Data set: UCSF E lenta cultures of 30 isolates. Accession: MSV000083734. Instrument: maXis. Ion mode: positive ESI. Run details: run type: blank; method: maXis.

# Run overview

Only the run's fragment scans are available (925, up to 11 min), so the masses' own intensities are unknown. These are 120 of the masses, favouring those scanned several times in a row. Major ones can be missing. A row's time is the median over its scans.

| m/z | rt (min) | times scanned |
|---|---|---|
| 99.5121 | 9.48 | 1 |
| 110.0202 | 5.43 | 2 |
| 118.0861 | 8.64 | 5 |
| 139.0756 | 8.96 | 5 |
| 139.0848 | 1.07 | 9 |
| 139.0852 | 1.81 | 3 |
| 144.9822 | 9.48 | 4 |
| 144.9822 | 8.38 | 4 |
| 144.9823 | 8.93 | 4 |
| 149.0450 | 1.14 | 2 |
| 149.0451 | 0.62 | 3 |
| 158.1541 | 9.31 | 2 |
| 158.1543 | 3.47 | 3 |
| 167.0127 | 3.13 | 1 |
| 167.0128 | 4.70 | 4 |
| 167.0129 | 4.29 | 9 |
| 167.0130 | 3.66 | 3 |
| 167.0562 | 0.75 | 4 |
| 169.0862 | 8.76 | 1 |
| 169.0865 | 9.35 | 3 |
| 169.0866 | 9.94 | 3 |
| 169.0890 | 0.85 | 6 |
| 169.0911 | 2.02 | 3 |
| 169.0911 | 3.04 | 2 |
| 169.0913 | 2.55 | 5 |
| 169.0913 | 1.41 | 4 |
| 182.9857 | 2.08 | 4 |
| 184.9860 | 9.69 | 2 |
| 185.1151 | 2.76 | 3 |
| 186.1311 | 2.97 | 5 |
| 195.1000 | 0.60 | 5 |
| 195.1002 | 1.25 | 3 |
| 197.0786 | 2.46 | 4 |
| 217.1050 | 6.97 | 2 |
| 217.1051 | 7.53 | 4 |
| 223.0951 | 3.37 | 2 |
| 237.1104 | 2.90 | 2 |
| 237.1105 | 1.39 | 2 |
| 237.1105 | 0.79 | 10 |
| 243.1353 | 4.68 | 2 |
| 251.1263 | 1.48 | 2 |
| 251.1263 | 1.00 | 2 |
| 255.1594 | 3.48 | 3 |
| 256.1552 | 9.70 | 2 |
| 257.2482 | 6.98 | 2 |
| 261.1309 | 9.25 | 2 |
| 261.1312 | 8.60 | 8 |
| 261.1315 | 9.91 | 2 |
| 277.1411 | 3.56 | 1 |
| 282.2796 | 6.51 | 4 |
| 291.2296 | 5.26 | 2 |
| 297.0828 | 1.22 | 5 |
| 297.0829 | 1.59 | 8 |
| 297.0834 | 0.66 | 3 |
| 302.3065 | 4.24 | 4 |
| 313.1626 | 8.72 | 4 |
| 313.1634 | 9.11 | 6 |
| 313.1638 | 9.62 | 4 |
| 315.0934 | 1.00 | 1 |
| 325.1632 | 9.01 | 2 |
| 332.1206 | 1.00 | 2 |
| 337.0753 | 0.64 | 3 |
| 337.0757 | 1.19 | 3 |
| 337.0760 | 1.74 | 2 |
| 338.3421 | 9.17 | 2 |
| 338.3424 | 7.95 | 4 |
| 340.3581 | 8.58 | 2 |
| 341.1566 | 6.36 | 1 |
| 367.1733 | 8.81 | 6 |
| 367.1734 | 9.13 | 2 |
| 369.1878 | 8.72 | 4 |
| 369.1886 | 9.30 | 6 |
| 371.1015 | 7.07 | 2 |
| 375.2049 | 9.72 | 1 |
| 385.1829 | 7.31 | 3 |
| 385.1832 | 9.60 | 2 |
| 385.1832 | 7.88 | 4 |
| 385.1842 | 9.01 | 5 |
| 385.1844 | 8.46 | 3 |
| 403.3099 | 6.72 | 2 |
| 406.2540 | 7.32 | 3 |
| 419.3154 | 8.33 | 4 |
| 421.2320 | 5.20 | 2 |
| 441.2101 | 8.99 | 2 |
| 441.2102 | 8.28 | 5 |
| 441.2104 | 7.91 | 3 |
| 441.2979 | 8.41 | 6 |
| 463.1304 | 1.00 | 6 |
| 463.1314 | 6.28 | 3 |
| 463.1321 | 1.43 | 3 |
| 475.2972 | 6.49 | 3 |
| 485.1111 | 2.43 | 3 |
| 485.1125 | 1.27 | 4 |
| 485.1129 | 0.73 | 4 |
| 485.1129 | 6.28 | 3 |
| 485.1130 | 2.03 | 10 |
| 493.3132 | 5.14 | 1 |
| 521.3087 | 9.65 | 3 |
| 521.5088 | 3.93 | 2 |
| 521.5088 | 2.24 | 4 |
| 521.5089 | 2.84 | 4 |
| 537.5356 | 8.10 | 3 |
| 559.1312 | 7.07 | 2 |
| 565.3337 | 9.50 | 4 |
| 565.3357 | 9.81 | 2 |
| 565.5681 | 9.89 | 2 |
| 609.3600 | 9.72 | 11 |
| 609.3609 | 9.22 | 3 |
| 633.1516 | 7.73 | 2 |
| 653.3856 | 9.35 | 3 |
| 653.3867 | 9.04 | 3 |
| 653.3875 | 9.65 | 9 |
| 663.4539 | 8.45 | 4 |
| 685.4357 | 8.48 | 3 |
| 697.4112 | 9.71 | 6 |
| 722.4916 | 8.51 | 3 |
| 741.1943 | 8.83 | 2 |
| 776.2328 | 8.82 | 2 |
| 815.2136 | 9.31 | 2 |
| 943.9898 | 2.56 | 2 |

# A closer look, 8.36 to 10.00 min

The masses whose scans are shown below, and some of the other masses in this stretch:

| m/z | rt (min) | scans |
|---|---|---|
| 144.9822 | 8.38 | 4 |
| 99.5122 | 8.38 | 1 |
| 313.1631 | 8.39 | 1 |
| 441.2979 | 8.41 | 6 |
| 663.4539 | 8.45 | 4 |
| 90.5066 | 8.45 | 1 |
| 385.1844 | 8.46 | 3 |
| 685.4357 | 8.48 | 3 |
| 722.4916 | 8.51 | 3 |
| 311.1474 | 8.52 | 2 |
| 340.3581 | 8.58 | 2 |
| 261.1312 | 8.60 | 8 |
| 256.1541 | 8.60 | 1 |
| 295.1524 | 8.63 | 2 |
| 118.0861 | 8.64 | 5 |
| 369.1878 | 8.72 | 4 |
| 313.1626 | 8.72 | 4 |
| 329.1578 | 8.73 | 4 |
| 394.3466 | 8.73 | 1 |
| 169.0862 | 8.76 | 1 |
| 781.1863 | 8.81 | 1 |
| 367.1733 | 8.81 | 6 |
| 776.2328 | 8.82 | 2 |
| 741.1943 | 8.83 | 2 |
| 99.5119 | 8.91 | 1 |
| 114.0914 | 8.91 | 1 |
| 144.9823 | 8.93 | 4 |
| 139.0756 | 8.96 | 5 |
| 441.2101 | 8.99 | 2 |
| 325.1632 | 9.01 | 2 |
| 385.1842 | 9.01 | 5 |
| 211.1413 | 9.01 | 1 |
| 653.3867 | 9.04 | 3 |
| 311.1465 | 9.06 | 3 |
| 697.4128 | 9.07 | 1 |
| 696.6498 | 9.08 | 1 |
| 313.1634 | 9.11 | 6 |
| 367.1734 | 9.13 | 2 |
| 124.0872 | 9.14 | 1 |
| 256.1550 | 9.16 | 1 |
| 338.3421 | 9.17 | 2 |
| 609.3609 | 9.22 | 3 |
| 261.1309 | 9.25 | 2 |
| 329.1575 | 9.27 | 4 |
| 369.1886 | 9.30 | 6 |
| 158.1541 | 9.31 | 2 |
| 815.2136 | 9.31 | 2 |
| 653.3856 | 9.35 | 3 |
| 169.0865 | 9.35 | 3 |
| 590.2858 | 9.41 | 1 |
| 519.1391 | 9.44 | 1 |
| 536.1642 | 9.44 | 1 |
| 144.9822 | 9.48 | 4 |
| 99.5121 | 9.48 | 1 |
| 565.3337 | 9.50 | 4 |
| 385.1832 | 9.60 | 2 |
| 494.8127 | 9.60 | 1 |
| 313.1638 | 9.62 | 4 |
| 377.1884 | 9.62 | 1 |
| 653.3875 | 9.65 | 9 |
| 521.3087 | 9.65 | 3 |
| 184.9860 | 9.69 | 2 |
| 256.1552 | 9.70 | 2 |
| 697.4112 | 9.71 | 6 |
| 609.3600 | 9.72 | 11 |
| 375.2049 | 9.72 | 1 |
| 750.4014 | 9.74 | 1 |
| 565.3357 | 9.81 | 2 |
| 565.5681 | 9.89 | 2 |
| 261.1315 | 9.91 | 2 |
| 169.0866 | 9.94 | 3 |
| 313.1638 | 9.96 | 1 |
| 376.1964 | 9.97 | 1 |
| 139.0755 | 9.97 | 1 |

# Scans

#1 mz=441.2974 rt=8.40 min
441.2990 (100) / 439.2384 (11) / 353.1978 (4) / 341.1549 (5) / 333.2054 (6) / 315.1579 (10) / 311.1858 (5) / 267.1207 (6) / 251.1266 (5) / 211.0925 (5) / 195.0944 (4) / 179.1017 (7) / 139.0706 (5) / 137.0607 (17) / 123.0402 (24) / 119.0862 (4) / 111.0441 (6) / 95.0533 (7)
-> Composition C26H42NaO4+; not identified further. Another ion of the same compound would help confirm this.

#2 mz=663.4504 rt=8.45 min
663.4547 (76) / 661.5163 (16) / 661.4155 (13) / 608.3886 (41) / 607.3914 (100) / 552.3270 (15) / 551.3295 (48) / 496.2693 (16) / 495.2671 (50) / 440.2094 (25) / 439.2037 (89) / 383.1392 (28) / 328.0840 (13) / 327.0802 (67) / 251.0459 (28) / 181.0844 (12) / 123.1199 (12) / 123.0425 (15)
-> Composition C42H64O4P+; not identified further. This scan alone may not settle the call.
Fragment ions:
  251.0459 C12H12O4P+
  383.1392 C22H24O4P+
  439.2037 C26H32O4P+
  495.2671 C30H40O4P+
  551.3295 C34H48O4P+
  607.3914 C38H56O4P+
  663.4547 C42H64O4P+ precursor

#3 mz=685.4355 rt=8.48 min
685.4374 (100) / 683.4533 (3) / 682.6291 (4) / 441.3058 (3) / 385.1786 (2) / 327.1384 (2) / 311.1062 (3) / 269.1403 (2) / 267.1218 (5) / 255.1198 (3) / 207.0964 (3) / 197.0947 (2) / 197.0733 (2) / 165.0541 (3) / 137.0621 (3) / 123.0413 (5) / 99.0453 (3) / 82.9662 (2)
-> Composition C42H63NaO4P+; not identified further. Another ion of the same compound would help confirm this.

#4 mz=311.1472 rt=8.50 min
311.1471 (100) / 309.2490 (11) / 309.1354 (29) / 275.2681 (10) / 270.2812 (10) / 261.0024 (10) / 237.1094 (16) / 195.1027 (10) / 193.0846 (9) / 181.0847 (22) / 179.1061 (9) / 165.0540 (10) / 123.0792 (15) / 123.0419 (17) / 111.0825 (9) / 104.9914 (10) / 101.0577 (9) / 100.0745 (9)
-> Ion formula probably C14H24NaO6+. This scan alone may not settle the call.

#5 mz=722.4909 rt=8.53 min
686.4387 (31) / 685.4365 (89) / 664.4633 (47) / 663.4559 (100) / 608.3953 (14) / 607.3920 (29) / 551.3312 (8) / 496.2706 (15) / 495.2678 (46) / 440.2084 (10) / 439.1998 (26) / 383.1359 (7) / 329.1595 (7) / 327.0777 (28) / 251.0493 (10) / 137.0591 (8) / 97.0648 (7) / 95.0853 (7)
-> Ion formula probably C44H69NO5P+.
Fragment ions:
  95.0853 C7H11+
  97.0648 C6H9O+
  137.0591 C8H9O2+
  327.0777 C18H16O4P+
  495.2678 C30H40O4P+
  551.3312 C34H48O4P+
  607.3920 C38H56O4P+
  663.4559 C42H64O4P+
  664.4633 C42H65O4P+•

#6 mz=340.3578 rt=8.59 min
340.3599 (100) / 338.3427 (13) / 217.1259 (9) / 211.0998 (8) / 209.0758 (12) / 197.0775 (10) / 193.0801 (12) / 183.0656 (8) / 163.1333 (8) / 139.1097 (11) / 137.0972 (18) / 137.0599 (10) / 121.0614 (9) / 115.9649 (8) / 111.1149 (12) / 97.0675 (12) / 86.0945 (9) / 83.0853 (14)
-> Ion formula probably C22H46NO+.

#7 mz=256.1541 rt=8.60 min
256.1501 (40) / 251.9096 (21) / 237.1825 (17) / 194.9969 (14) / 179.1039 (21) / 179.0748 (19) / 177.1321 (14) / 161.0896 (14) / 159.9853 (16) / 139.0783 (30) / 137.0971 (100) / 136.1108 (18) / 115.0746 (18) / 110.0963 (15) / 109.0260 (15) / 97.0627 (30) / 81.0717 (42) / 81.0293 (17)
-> Ion formula probably C13H22NO4+. Much of the strong signal is not assigned to this ion.

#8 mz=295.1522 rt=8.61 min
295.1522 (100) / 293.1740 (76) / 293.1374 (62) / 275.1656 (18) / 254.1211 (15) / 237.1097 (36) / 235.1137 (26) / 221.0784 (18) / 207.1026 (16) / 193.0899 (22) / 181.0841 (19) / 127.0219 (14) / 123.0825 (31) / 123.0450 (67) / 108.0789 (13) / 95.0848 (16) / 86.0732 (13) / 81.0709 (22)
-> Ion formula probably C12H19N6O3+. This spectrum alone may not be enough to confirm it.

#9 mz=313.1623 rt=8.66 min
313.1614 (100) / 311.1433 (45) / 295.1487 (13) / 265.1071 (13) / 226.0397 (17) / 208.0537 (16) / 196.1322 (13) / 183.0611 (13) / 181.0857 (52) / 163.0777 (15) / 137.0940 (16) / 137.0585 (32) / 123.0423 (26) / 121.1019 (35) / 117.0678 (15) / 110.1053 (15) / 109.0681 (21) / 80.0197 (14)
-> Ion formula probably C14H26NaO6+. This spectrum alone may not be enough to confirm it.

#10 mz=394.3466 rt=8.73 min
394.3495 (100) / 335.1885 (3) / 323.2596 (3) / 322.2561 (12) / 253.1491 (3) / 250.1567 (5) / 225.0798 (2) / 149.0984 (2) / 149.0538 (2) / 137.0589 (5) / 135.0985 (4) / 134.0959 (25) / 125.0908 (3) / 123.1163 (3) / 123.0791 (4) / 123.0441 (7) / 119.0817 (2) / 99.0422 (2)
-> Tentatively DODPA, CC(C)(C)CC(C)(C)c1ccc(Nc2ccc(C(C)(C)CC(C)(C)C)cc2)cc1 or a related isomer (C28H43N, [M+H]+).

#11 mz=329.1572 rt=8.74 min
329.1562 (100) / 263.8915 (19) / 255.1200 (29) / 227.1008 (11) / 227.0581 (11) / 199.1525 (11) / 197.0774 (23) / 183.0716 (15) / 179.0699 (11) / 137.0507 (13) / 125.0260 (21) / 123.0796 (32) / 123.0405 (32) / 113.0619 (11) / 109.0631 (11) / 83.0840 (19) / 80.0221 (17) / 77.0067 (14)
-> Ion formula probably C14H26NaO7+. Another ion of the same compound would help confirm this.

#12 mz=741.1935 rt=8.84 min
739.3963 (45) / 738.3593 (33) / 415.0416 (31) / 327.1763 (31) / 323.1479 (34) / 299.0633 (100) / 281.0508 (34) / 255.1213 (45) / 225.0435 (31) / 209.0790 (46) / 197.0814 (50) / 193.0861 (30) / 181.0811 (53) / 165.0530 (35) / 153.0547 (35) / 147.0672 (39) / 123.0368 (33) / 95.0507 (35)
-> No confident match or formula.

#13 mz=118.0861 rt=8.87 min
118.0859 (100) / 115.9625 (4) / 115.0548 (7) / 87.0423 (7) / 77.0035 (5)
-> Ion formula probably C5H12NO2+.

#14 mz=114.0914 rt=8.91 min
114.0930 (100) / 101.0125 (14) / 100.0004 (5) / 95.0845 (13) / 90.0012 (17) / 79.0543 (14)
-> Composition C6H12NO+; not identified further.

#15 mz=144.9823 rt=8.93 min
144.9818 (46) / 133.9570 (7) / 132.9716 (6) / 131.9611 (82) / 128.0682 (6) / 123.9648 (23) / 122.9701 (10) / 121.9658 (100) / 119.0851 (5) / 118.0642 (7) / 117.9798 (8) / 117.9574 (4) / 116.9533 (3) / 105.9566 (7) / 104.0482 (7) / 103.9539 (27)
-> Reads as inorganic or metal-containing ion.

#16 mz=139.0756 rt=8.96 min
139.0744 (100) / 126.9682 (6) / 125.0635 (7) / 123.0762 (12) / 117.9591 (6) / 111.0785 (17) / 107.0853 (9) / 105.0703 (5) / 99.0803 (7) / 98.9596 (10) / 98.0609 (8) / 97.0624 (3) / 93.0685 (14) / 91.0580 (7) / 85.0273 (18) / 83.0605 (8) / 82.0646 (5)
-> Ion formula probably C8H11O2+.

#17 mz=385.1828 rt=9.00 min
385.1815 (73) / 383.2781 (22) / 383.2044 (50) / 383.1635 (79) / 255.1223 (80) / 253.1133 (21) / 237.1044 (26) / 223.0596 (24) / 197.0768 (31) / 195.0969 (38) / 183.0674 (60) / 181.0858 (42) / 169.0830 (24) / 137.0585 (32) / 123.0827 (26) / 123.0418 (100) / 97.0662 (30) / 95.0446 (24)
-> Not annotated.

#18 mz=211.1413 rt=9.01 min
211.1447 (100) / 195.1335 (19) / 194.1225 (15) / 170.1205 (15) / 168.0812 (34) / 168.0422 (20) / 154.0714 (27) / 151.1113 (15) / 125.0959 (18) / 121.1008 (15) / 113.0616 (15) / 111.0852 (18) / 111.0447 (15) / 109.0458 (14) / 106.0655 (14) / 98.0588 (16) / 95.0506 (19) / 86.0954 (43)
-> No confident match or formula.

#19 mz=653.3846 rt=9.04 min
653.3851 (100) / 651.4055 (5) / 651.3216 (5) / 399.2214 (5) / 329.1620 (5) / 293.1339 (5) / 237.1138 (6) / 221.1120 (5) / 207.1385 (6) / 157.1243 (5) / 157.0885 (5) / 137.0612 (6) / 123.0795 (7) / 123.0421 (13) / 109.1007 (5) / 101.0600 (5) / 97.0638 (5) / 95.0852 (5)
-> Small ions: 109.1007 C8H13+, 95.0852 C7H11+.

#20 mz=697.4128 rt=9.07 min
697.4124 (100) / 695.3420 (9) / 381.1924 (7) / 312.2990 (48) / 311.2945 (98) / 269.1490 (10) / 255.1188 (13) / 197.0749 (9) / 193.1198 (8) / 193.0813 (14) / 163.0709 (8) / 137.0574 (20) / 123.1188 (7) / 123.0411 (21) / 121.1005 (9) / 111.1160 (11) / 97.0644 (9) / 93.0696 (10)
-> Small ions: 111.1160 C8H15+, 93.0696 C7H9+.

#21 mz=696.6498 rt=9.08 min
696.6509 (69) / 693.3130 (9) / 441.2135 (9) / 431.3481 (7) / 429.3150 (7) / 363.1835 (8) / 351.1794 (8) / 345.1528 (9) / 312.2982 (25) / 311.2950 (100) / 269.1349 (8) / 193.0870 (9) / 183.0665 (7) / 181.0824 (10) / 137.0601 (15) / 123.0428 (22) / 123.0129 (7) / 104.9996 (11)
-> Ion formula probably C43H86NO5+.
Fragment ions:
  137.0601 C8H9O2+
  183.0665 C9H11O4+
  193.0870 C11H13O3+
  311.2950 C20H39O2+
  696.6509 C43H86NO5+ precursor

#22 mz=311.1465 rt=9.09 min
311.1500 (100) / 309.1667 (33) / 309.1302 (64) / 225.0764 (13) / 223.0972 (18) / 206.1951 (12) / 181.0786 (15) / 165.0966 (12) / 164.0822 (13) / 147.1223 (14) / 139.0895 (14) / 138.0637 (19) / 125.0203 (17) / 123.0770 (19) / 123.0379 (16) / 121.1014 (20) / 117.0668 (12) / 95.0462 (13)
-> Small ions: 121.1014 C9H13+.

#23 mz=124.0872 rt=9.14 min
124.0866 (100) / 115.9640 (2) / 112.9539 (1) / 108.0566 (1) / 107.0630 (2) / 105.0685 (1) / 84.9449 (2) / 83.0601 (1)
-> Composition C6H10N3+; not identified further. This scan alone may not settle the call.

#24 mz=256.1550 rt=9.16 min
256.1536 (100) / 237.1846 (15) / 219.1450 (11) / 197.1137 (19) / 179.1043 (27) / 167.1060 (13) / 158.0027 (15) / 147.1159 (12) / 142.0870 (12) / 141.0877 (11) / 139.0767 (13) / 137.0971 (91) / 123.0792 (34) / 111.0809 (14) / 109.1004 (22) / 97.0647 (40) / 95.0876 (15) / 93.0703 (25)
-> Ion formula probably C13H22NO4+.

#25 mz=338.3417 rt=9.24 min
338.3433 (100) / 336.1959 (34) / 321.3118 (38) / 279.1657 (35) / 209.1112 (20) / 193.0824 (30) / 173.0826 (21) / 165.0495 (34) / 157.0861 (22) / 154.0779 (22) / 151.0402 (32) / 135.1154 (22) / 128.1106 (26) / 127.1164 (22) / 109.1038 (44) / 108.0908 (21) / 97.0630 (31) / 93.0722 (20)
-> Ion formula probably C22H44NO+. This scan alone may not settle the call. Much of the strong signal is not assigned to this ion.

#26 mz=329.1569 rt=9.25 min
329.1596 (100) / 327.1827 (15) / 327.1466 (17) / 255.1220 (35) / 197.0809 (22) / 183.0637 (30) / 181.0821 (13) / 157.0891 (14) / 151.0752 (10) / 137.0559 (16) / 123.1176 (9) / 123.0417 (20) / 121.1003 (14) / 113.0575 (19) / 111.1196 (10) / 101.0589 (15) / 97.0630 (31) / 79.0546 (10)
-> Ion formula probably C14H26NaO7+. Another ion of the same compound would help confirm this.

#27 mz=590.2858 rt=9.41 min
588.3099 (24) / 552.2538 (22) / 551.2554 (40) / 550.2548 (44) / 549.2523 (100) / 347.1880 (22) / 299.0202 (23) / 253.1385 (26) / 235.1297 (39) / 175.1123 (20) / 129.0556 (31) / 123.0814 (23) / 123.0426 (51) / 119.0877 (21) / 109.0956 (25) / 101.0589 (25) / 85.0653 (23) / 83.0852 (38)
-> Small ions: 129.0556 C6H9O3+, 123.0814 C8H11O+, 85.0653 C5H9O+, 83.0852 C6H11+.

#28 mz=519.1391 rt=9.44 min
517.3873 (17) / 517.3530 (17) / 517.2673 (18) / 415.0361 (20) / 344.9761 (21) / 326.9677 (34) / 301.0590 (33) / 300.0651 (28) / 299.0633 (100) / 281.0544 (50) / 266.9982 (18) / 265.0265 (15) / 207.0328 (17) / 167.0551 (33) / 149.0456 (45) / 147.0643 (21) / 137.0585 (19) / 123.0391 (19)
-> No confident match or formula.

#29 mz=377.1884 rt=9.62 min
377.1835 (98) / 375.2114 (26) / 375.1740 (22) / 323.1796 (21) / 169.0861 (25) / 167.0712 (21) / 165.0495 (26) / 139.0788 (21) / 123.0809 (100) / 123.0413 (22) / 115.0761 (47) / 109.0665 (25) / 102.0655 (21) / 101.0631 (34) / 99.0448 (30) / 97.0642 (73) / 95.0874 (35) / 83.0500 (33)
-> Small ions: 123.0809 C8H11O+, 115.0761 C6H11O2+, 102.0655 C3H8N3O+, 99.0448 C5H7O2+, 83.0500 C5H7O+.

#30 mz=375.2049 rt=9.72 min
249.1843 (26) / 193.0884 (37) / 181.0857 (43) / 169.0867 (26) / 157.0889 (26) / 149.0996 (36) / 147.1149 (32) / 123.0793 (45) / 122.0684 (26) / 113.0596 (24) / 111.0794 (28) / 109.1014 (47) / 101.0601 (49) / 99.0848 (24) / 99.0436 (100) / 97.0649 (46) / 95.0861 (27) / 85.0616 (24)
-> Small ions: 109.1014 C8H13+, 95.0861 C7H11+.

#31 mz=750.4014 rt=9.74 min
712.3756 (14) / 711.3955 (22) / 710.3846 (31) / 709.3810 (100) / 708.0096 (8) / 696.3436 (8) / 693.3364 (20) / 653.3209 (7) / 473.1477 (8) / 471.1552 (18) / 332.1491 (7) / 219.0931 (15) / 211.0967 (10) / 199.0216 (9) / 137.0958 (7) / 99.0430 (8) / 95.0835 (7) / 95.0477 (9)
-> Not annotated.

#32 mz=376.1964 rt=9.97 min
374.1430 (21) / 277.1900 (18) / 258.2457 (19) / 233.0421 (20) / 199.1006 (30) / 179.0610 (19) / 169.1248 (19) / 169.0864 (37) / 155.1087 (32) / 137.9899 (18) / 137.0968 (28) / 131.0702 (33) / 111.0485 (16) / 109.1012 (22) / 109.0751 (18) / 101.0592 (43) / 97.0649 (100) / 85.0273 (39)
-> Small ions: 137.0968 C9H13O+, 109.1012 C8H13+.

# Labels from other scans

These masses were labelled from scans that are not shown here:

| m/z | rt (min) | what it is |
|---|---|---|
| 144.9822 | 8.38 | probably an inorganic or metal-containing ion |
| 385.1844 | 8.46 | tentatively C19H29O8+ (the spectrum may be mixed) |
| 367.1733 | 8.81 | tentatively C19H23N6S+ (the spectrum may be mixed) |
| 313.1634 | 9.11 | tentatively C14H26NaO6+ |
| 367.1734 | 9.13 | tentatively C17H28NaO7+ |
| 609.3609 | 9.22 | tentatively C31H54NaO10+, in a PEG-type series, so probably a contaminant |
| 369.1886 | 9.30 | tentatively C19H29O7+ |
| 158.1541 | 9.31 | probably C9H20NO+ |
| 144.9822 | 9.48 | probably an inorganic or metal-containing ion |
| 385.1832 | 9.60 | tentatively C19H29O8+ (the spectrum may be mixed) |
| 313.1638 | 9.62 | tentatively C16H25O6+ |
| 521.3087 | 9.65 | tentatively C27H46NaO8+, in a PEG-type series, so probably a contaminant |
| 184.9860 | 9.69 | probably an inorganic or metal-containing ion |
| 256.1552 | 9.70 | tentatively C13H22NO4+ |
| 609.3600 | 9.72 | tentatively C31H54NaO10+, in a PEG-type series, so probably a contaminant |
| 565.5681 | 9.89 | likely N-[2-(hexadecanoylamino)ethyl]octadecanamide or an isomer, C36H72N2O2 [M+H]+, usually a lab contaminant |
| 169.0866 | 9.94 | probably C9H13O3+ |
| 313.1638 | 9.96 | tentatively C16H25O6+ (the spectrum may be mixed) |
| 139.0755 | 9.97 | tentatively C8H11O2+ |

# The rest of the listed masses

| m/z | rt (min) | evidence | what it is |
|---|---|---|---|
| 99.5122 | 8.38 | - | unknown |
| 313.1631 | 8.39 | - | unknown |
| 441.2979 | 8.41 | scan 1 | probably C26H42NaO4+ |
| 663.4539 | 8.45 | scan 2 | probably C42H64O4P+ |
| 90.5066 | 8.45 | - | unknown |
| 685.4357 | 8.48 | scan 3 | probably C42H63NaO4P+ |
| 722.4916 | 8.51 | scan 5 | tentatively C44H69NO5P+ |
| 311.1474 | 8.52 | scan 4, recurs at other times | tentatively C14H24NaO6+ (perhaps background, or a peak's tail) |
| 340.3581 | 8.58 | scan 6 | tentatively C22H46NO+ |
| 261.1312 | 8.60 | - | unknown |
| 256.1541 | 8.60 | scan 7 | tentatively C13H22NO4+ (the spectrum may be mixed) |
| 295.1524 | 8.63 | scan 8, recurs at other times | tentatively C12H19N6O3+ (perhaps background, or a peak's tail) |
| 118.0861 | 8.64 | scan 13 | tentatively C5H12NO2+ |
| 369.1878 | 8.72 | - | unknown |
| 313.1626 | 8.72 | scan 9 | tentatively C14H26NaO6+ |
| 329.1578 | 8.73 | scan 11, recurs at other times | tentatively C14H26NaO7+ (perhaps background, or a peak's tail) |
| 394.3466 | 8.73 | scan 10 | tentatively DODPA or an isomer, C28H43N [M+H]+, usually a lab contaminant |
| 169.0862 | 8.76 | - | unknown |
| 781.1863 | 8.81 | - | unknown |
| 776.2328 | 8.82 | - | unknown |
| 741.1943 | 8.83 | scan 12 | unknown |
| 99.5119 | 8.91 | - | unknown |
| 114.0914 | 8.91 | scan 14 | probably C6H12NO+ |
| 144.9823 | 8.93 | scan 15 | probably an inorganic or metal-containing ion |
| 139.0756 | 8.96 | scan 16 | tentatively C8H11O2+ |
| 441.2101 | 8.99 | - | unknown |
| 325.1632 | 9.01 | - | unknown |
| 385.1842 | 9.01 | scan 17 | unknown |
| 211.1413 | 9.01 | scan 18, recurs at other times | unknown (perhaps background, or a peak's tail) |
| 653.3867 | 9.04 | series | likely an ethoxylated polymer, in a series with steps of C2H4O |
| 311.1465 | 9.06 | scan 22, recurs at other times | unknown (perhaps background, or a peak's tail) |
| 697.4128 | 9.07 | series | likely an ethoxylated polymer, in a series with steps of C2H4O |
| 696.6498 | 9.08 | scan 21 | tentatively C43H86NO5+ |
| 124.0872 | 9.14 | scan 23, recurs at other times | probably C6H10N3+ (perhaps background, or a peak's tail) |
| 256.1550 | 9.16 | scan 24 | tentatively C13H22NO4+ |
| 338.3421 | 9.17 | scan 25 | tentatively C22H44NO+ (the spectrum may be mixed) |
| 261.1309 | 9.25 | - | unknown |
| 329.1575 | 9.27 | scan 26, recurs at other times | tentatively C14H26NaO7+ (perhaps background, or a peak's tail) |
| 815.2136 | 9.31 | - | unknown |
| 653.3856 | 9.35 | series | likely an ethoxylated polymer, in a series with steps of C2H4O |
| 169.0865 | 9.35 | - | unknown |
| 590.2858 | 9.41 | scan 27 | unknown |
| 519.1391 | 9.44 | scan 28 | unknown |
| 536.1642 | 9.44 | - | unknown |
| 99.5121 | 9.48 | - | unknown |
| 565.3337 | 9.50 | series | likely an ethoxylated polymer, in a series with steps of C2H4O |
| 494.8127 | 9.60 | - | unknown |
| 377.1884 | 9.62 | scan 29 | unknown |
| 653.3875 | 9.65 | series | likely an ethoxylated polymer, in a series with steps of C2H4O |
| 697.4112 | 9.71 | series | likely an ethoxylated polymer, in a series with steps of C2H4O |
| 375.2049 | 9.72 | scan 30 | unknown |
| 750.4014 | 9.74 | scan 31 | unknown |
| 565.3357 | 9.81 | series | likely an ethoxylated polymer, in a series with steps of C2H4O |
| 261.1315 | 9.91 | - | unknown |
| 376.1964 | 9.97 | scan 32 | unknown |